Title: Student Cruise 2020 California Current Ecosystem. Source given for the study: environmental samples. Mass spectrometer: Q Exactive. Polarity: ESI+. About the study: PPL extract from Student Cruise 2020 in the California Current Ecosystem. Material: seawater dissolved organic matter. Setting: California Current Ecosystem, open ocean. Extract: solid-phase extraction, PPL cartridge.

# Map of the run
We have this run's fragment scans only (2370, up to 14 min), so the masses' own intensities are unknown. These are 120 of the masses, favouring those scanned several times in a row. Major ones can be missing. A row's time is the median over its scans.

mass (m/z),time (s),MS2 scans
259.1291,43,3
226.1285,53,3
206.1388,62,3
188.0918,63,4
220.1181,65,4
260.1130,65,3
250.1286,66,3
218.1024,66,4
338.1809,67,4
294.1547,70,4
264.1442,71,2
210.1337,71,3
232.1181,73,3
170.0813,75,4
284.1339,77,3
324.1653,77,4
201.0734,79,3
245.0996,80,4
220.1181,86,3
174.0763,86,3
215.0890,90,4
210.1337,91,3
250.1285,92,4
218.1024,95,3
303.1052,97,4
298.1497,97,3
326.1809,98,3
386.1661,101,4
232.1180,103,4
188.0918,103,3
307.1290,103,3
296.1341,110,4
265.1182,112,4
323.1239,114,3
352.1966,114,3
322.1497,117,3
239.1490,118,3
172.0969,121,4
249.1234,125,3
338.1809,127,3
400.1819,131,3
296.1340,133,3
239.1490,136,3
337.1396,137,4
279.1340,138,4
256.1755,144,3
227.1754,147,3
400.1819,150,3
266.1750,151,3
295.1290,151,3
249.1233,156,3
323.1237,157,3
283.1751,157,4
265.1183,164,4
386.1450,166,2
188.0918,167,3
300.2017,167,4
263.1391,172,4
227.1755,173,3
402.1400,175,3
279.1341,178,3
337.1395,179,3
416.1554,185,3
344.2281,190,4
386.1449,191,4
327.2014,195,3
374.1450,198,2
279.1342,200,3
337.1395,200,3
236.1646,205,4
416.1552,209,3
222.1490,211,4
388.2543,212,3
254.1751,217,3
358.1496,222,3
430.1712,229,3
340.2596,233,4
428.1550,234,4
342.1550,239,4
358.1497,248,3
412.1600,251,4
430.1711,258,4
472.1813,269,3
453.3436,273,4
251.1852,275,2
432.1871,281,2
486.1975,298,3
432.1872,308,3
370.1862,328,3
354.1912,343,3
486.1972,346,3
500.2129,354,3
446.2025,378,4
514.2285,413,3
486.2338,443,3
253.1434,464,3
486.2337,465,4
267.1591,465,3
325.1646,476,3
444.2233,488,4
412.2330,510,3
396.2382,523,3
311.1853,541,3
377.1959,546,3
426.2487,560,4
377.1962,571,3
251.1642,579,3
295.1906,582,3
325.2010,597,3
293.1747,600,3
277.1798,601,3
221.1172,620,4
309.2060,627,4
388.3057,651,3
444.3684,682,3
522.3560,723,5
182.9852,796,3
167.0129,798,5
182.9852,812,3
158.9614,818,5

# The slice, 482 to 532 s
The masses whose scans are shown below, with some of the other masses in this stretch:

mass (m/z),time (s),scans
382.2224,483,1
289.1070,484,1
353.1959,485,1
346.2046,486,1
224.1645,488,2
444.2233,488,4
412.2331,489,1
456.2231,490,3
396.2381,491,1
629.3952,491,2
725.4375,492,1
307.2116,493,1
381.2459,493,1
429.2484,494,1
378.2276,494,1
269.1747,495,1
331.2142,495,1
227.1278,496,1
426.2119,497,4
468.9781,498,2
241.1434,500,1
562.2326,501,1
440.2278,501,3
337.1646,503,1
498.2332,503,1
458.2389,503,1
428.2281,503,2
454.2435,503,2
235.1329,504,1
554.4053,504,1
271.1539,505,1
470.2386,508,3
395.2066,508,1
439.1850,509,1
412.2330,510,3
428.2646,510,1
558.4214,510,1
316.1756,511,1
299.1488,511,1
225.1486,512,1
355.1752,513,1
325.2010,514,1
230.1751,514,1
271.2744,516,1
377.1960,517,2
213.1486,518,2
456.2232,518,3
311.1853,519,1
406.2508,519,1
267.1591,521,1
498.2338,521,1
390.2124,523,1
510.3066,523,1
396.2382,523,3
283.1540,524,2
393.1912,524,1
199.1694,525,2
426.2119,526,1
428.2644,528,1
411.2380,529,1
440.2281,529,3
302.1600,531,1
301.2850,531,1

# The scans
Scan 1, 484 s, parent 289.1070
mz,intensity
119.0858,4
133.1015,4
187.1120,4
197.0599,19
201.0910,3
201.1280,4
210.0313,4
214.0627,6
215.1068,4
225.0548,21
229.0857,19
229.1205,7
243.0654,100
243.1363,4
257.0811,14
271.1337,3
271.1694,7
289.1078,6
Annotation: The ion is C16H17O5+. Confidence 1.00.
Assigned peaks:
  m/z 133.1015 C10H13+
  m/z 197.0599 C13H9O2+ (C3H8O3 lost)
  m/z 225.0548 C14H9O3+
  m/z 243.0654 C14H11O4+ (C2H6O lost)
  m/z 257.0811 C15H13O4+ (CH4O lost)
  m/z 289.1078 C16H17O5+ (precursor)

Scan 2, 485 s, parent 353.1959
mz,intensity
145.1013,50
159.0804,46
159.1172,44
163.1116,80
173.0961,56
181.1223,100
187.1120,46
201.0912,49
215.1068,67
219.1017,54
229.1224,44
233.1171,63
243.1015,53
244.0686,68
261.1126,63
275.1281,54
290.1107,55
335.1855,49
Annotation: Ion C19H29O6+, likely [M+H]+ of C19H28O6; structure open. Confidence 0.85.
Assigned peaks:
  m/z 145.1013 C11H13+
  m/z 159.0804 C11H11O+
  m/z 159.1172 C12H15+
  m/z 163.1116 C11H15O+
  m/z 173.0961 C12H13O+
  m/z 181.1223 C11H17O2+
  m/z 187.1120 C13H15O+
  m/z 219.1017 C13H15O3+
  m/z 233.1171 C14H17O3+
  m/z 275.1281 C16H19O4+

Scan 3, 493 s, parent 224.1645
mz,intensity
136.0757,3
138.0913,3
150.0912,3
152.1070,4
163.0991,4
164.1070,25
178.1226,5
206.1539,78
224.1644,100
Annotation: Ion C13H22NO2+, likely [M+H]+ of C13H21NO2; structure open. Confidence 0.85.
Assigned peaks:
  m/z 152.1070 C9H14NO+ (C4H8O lost)
  m/z 164.1070 C10H14NO+ (C3H8O lost)
  m/z 178.1226 C11H16NO+ (C2H6O lost)
  m/z 206.1539 C13H20NO+ (H2O lost)
  m/z 224.1644 C13H22NO2+ (precursor)

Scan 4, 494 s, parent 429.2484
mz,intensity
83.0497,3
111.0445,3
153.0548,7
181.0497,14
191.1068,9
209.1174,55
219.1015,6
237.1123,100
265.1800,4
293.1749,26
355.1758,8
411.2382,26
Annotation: Ion C22H37O8+, likely [M+H]+ of C22H36O8; structure open. Confidence 0.92.
Assigned peaks:
  m/z 153.0548 C8H9O3+
  m/z 181.0497 C9H9O4+
  m/z 191.1068 C12H15O2+
  m/z 209.1174 C12H17O3+
  m/z 219.1015 C13H15O3+
  m/z 237.1123 C13H17O4+
  m/z 293.1749 C17H25O4+
  m/z 355.1758 C18H27O7+ (C4H10O lost)
  m/z 411.2382 C22H35O7+ (H2O lost)

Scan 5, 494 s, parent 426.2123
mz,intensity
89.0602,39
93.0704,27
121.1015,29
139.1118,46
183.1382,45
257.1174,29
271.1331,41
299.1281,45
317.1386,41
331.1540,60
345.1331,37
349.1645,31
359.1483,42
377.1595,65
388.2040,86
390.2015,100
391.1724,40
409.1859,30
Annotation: Ion C21H32NO8+, likely [M+NH4]+ of C21H28O8; structure open.

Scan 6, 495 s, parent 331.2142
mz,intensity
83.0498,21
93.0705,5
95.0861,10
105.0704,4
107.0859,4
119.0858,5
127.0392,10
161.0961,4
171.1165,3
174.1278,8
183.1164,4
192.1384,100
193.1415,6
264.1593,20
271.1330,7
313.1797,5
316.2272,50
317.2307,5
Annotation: Low-mass fragments fit 127.0392 C6H7O3+, 119.0858 C9H11+, 95.0861 C7H11+, 83.0498 C5H7O+.

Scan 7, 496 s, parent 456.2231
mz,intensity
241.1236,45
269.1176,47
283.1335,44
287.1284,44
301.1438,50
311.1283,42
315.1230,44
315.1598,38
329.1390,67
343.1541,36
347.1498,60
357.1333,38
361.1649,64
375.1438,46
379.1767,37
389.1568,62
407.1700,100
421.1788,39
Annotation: The ion is C22H34NO9+. Confidence 1.00.
Assigned peaks:
  m/z 241.1236 C16H17O2+
  m/z 311.1283 C19H19O4+
  m/z 315.1598 C19H23O4+
  m/z 329.1390 C19H21O5+
  m/z 347.1498 C19H23O6+
  m/z 361.1649 C20H25O6+
  m/z 379.1767 C20H27O7+ (C2H7NO2 lost)

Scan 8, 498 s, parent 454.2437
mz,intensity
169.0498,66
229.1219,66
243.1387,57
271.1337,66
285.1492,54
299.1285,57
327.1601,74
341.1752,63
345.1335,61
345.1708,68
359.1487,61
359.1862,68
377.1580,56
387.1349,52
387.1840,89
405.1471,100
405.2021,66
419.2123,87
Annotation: Ion C23H36NO8+, likely [M+NH4]+ of C23H32O8; structure open.

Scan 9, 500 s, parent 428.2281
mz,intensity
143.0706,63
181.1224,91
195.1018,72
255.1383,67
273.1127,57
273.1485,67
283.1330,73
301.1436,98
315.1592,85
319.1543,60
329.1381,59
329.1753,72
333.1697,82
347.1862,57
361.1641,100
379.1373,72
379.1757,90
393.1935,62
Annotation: Ion C21H34NO8+, likely [M+NH4]+ of C21H30O8; structure open. Confidence 0.97.
Assigned peaks:
  m/z 143.0706 C7H11O3+
  m/z 181.1224 C11H17O2+
  m/z 195.1018 C11H15O3+
  m/z 283.1330 C18H19O3+
  m/z 301.1436 C18H21O4+
  m/z 315.1592 C19H23O4+
  m/z 319.1543 C18H23O5+
  m/z 329.1753 C20H25O4+
  m/z 347.1862 C20H27O5+
  m/z 379.1757 C20H27O7+

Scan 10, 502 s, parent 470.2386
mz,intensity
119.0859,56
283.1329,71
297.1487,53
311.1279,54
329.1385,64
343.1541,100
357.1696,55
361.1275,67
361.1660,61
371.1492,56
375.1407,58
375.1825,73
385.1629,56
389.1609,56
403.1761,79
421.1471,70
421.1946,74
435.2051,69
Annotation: Ion C23H36NO9+, likely [M+NH4]+ of C23H32O9; structure open.

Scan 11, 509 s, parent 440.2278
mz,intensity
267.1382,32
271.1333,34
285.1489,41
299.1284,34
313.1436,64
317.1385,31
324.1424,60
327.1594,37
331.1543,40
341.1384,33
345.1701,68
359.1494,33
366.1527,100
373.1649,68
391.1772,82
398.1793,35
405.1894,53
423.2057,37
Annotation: Ion C22H34NO8+, likely [M+NH4]+ of C22H30O8; structure open.

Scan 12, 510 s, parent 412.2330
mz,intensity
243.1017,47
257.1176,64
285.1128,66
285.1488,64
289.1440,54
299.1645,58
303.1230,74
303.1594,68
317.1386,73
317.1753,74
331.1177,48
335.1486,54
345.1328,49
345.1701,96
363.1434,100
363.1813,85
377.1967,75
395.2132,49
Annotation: Ion C21H34NO7+, likely [M+NH4]+ of C21H30O7; structure open. Confidence 0.95.
Assigned peaks:
  m/z 285.1488 C18H21O3+
  m/z 299.1645 C19H23O3+
  m/z 303.1594 C18H23O4+
  m/z 317.1386 C18H21O5+
  m/z 317.1753 C19H25O4+
  m/z 345.1701 C20H25O5+
  m/z 363.1813 C20H27O6+
  m/z 377.1967 C21H29O6+ (H2O + NH3 lost)

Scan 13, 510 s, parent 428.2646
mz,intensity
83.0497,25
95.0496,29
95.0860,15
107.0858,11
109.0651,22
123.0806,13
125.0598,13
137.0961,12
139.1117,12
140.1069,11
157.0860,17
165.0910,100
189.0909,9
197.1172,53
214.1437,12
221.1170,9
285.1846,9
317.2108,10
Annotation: Ion C22H38NO7+, likely [M+H]+ of C22H37NO7; structure open. Confidence 0.89.
Assigned peaks:
  m/z 83.0497 C5H7O+
  m/z 95.0496 C6H7O+
  m/z 95.0860 C7H11+
  m/z 107.0858 C8H11+
  m/z 109.0651 C7H9O+
  m/z 123.0806 C8H11O+
  m/z 125.0598 C7H9O2+
  m/z 137.0961 C9H13O+
  m/z 139.1117 C9H15O+
  m/z 140.1069 C8H14NO+
  m/z 157.0860 C8H13O3+
  m/z 165.0910 C10H13O2+
  m/z 189.0909 C12H13O2+
  m/z 197.1172 C11H17O3+
  m/z 214.1437 C11H20NO3+
  m/z 221.1170 C13H17O3+

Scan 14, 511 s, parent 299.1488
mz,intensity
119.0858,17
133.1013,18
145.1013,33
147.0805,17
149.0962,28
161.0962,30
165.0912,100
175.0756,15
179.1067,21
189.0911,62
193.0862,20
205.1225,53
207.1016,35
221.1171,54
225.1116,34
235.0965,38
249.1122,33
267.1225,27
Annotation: Ion C15H23O6+, likely [M+H]+ of C15H22O6; structure open. Confidence 0.96.
Assigned peaks:
  m/z 119.0858 C9H11+
  m/z 133.1013 C10H13+
  m/z 145.1013 C11H13+
  m/z 147.0805 C10H11O+
  m/z 149.0962 C10H13O+
  m/z 161.0962 C11H13O+
  m/z 165.0912 C10H13O2+
  m/z 179.1067 C11H15O2+
  m/z 189.0911 C12H13O2+
  m/z 193.0862 C11H13O3+
  m/z 205.1225 C13H17O2+ (C2H6O4 lost)
  m/z 207.1016 C12H15O3+ (C3H8O3 lost)
  m/z 221.1171 C13H17O3+ (C2H6O3 lost)
  m/z 235.0965 C13H15O4+
  m/z 249.1122 C14H17O4+

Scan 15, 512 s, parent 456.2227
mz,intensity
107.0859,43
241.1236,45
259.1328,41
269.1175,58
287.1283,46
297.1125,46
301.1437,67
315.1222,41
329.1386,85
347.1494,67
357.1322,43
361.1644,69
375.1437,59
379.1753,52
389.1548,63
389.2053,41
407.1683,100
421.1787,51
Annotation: The ion is C22H34NO9+. Confidence 1.00.
Assigned peaks:
  m/z 107.0859 C8H11+
  m/z 241.1236 C16H17O2+
  m/z 259.1328 C16H19O3+
  m/z 329.1386 C19H21O5+
  m/z 347.1494 C19H23O6+
  m/z 389.2053 C18H31NO8+•

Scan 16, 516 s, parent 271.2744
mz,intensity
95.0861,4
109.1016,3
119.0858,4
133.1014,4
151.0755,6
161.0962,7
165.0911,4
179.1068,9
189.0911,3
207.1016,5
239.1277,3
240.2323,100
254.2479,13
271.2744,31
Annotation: Ion C16H35N2O+, likely [M+H]+ of C16H34N2O; structure open. Confidence 1.00.
Assigned peaks:
  m/z 95.0861 C7H11+
  m/z 240.2323 C15H30NO+ (CH5N lost)
  m/z 254.2479 C16H32NO+ (NH3 lost)
  m/z 271.2744 C16H35N2O+ (precursor)

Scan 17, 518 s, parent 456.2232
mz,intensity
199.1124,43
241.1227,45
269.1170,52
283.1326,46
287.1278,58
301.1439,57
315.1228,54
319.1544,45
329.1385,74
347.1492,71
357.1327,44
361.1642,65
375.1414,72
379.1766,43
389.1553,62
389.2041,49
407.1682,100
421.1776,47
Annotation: Ion C22H34NO9+, likely [M+NH4]+ of C22H30O9; structure open. Confidence 0.96.
Assigned peaks:
  m/z 199.1124 C14H15O+
  m/z 241.1227 C16H17O2+
  m/z 319.1544 C18H23O5+
  m/z 329.1385 C19H21O5+
  m/z 347.1492 C19H23O6+
  m/z 379.1766 C20H27O7+ (C2H7NO2 lost)

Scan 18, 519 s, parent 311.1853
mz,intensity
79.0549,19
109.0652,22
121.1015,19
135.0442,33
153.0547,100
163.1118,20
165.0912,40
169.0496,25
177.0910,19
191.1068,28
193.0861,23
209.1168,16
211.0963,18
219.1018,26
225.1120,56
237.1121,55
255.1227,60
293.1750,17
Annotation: Ion C17H27O5+, likely [M+H]+ of C17H26O5; structure open. Confidence 0.77.
Assigned peaks:
  m/z 79.0549 C6H7+
  m/z 109.0652 C7H9O+
  m/z 121.1015 C9H13+
  m/z 135.0442 C8H7O2+
  m/z 153.0547 C8H9O3+
  m/z 163.1118 C11H15O+
  m/z 165.0912 C10H13O2+
  m/z 169.0496 C8H9O4+
  m/z 177.0910 C11H13O2+
  m/z 191.1068 C12H15O2+
  m/z 193.0861 C11H13O3+
  m/z 211.0963 C11H15O4+
  m/z 225.1120 C12H17O4+ (C5H10O lost)
  m/z 237.1121 C13H17O4+ (C4H10O lost)
  m/z 255.1227 C13H19O5+ (C4H8 lost)
  m/z 293.1750 C17H25O4+ (H2O lost)

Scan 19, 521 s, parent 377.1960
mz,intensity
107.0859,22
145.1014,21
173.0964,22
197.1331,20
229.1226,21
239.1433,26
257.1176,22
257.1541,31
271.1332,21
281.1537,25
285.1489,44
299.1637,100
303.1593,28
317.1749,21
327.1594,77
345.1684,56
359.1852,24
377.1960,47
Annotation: Ion C21H29O6+, likely [M+H]+ of C21H28O6; structure open. Confidence 0.87.
Assigned peaks:
  m/z 107.0859 C8H11+
  m/z 145.1014 C11H13+
  m/z 173.0964 C12H13O+
  m/z 197.1331 C15H17+
  m/z 229.1226 C15H17O2+
  m/z 239.1433 C17H19O+
  m/z 257.1176 C16H17O3+
  m/z 257.1541 C17H21O2+
  m/z 271.1332 C17H19O3+
  m/z 281.1537 C19H21O2+
  m/z 285.1489 C18H21O3+ (C3H8O3 lost)
  m/z 303.1593 C18H23O4+ (C3H6O2 lost)
  m/z 327.1594 C20H23O4+
  m/z 377.1960 C21H29O6+ (precursor)

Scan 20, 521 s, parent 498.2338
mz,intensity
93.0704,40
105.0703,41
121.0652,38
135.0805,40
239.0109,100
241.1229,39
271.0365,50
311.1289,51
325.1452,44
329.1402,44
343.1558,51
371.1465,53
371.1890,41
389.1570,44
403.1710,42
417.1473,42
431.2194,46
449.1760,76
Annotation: The ion is C24H36NO10+. A better scan would help confirm this.

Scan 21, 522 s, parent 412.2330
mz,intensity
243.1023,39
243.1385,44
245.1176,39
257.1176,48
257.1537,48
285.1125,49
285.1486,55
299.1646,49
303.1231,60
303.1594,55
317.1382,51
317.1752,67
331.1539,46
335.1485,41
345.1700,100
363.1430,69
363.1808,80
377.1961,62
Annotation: Ion C21H34NO7+, likely [M+NH4]+ of C21H30O7; structure open.

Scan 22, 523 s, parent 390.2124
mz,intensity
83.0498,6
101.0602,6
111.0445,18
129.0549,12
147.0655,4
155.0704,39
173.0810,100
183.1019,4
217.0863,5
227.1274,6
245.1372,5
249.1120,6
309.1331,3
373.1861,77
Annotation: Ion C18H32NO8+, likely [M+NH4]+ of C18H28O8; structure open. A better scan would help confirm this. Confidence 0.92.
Assigned peaks:
  m/z 83.0498 C5H7O+
  m/z 101.0602 C5H9O2+
  m/z 111.0445 C6H7O2+
  m/z 129.0549 C6H9O3+
  m/z 155.0704 C8H11O3+
  m/z 173.0810 C8H13O4+
  m/z 183.1019 C10H15O3+
  m/z 373.1861 C18H29O8+ (NH3 lost)
Possible structures for C18H28O8 [M+NH4]+ (probability):
  O=C1CCCCC(=O)OCCOC(=O)CCCCC(=O)OCCCCO1 (in silico): 10%
  not listed: 90%

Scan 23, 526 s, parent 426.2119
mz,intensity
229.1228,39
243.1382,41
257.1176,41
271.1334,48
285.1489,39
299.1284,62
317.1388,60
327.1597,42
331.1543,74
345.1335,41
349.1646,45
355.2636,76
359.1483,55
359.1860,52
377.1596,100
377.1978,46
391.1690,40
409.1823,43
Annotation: Ion C21H32NO8+, likely [M+NH4]+ of C21H28O8; structure open. Confidence 0.98.
Assigned peaks:
  m/z 229.1228 C15H17O2+
  m/z 243.1382 C16H19O2+
  m/z 285.1489 C18H21O3+
  m/z 299.1284 C18H19O4+
  m/z 317.1388 C18H21O5+
  m/z 327.1597 C20H23O4+
  m/z 331.1543 C19H23O5+
  m/z 345.1335 C19H21O6+

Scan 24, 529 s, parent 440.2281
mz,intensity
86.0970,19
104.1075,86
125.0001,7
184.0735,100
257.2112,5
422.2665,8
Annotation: Low-mass fragments fit 104.1075 C5H14NO+, 86.0970 C5H12N+. Possible markers: 104.1075 (choline).

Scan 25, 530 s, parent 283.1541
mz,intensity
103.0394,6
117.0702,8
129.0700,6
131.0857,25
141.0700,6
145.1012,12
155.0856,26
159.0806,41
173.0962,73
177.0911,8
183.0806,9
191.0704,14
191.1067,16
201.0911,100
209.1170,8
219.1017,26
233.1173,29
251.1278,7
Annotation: Ion C15H23O5+, likely [M+H]+ of C15H22O5; structure open. Confidence 0.89.
Assigned peaks:
  m/z 103.0394 C4H7O3+
  m/z 117.0702 C9H9+
  m/z 129.0700 C10H9+
  m/z 131.0857 C10H11+
  m/z 141.0700 C11H9+
  m/z 145.1012 C11H13+
  m/z 155.0856 C12H11+
  m/z 173.0962 C12H13O+
  m/z 177.0911 C11H13O2+
  m/z 183.0806 C13H11O+
  m/z 191.1067 C12H15O2+ (C3H8O3 lost)
  m/z 201.0911 C13H13O2+
  m/z 209.1170 C12H17O3+ (C3H6O2 lost)
  m/z 219.1017 C13H15O3+
  m/z 233.1173 C14H17O3+
  m/z 251.1278 C14H19O4+ (CH4O lost)

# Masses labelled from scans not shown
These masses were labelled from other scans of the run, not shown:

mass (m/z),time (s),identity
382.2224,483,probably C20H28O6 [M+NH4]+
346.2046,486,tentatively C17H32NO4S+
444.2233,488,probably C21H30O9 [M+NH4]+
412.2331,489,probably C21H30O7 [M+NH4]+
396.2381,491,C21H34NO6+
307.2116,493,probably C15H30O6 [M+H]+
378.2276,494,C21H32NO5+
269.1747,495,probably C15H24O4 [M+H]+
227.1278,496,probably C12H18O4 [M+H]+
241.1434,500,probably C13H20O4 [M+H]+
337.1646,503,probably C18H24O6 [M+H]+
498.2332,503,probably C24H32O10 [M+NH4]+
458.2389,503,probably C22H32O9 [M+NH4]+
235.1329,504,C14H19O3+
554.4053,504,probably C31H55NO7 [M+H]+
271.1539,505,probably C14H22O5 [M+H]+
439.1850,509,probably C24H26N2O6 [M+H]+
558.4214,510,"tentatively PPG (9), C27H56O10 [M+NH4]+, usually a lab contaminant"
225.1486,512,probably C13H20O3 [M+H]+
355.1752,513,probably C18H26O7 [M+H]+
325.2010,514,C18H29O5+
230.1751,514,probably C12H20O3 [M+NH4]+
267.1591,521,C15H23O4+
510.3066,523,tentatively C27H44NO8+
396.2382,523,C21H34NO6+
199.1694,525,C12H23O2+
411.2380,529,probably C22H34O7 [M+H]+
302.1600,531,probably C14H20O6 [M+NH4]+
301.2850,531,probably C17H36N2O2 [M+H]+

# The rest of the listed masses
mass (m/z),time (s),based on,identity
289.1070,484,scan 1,C16H17O5+
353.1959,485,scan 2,probably C19H28O6 [M+H]+
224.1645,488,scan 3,probably C13H21NO2 [M+H]+
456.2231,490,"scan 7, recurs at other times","C22H34NO9+ (perhaps background, or a peak's tail)"
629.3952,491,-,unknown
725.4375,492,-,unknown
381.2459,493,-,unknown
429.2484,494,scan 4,probably C22H36O8 [M+H]+
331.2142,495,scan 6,unknown
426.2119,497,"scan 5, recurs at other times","probably C21H28O8 [M+NH4]+ (perhaps background, or a peak's tail)"
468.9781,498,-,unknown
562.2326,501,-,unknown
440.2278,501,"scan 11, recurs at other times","probably C22H30O8 [M+NH4]+ (perhaps background, or a peak's tail)"
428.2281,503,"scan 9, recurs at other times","probably C21H30O8 [M+NH4]+ (perhaps background, or a peak's tail)"
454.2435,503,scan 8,probably C23H32O8 [M+NH4]+
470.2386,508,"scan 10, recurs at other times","probably C23H32O9 [M+NH4]+ (perhaps background, or a peak's tail)"
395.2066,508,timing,probably [M+H]+ of the molecule that gives 412.2330 (C21H30O7)
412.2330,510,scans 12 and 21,probably C21H30O7 [M+NH4]+
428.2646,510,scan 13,probably C22H37NO7 [M+H]+
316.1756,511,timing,probably [M+NH4]+ of the molecule that gives 299.1488 (C15H22O6)
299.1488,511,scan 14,probably C15H22O6 [M+H]+
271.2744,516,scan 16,probably C16H34N2O [M+H]+
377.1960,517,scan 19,probably C21H28O6 [M+H]+
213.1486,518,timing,probably [M+H]+ of the molecule that gives 230.1751 (C12H20O3)
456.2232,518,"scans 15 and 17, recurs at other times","probably C22H30O9 [M+NH4]+ (perhaps background, or a peak's tail)"
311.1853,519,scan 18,probably C17H26O5 [M+H]+
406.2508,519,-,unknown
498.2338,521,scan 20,probably C24H36NO10+
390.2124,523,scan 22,probably C18H28O8 [M+NH4]+
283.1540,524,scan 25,probably C15H22O5 [M+H]+
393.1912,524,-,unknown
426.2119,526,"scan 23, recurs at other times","probably C21H28O8 [M+NH4]+ (perhaps background, or a peak's tail)"
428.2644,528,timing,probably [M+NH4]+ of the molecule that gives 411.2380 (C22H34O7)
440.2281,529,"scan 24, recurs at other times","unknown (perhaps background, or a peak's tail)"

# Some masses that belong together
- At 510 s, 2 masses probably come from one molecule, C21H30O7: 412.2330 [M+NH4]+ and 395.2066 [M+H]+.
- At 511 s, 2 masses probably come from one molecule, C15H22O6: 299.1488 [M+H]+ and 316.1756 [M+NH4]+.
- At 514 s, 2 masses probably come from one molecule, C12H20O3: 230.1751 [M+NH4]+ and 213.1486 [M+H]+.
- At 529 s, 2 masses probably come from one molecule, C22H34O7: 411.2380 [M+H]+ and 428.2644 [M+NH4]+.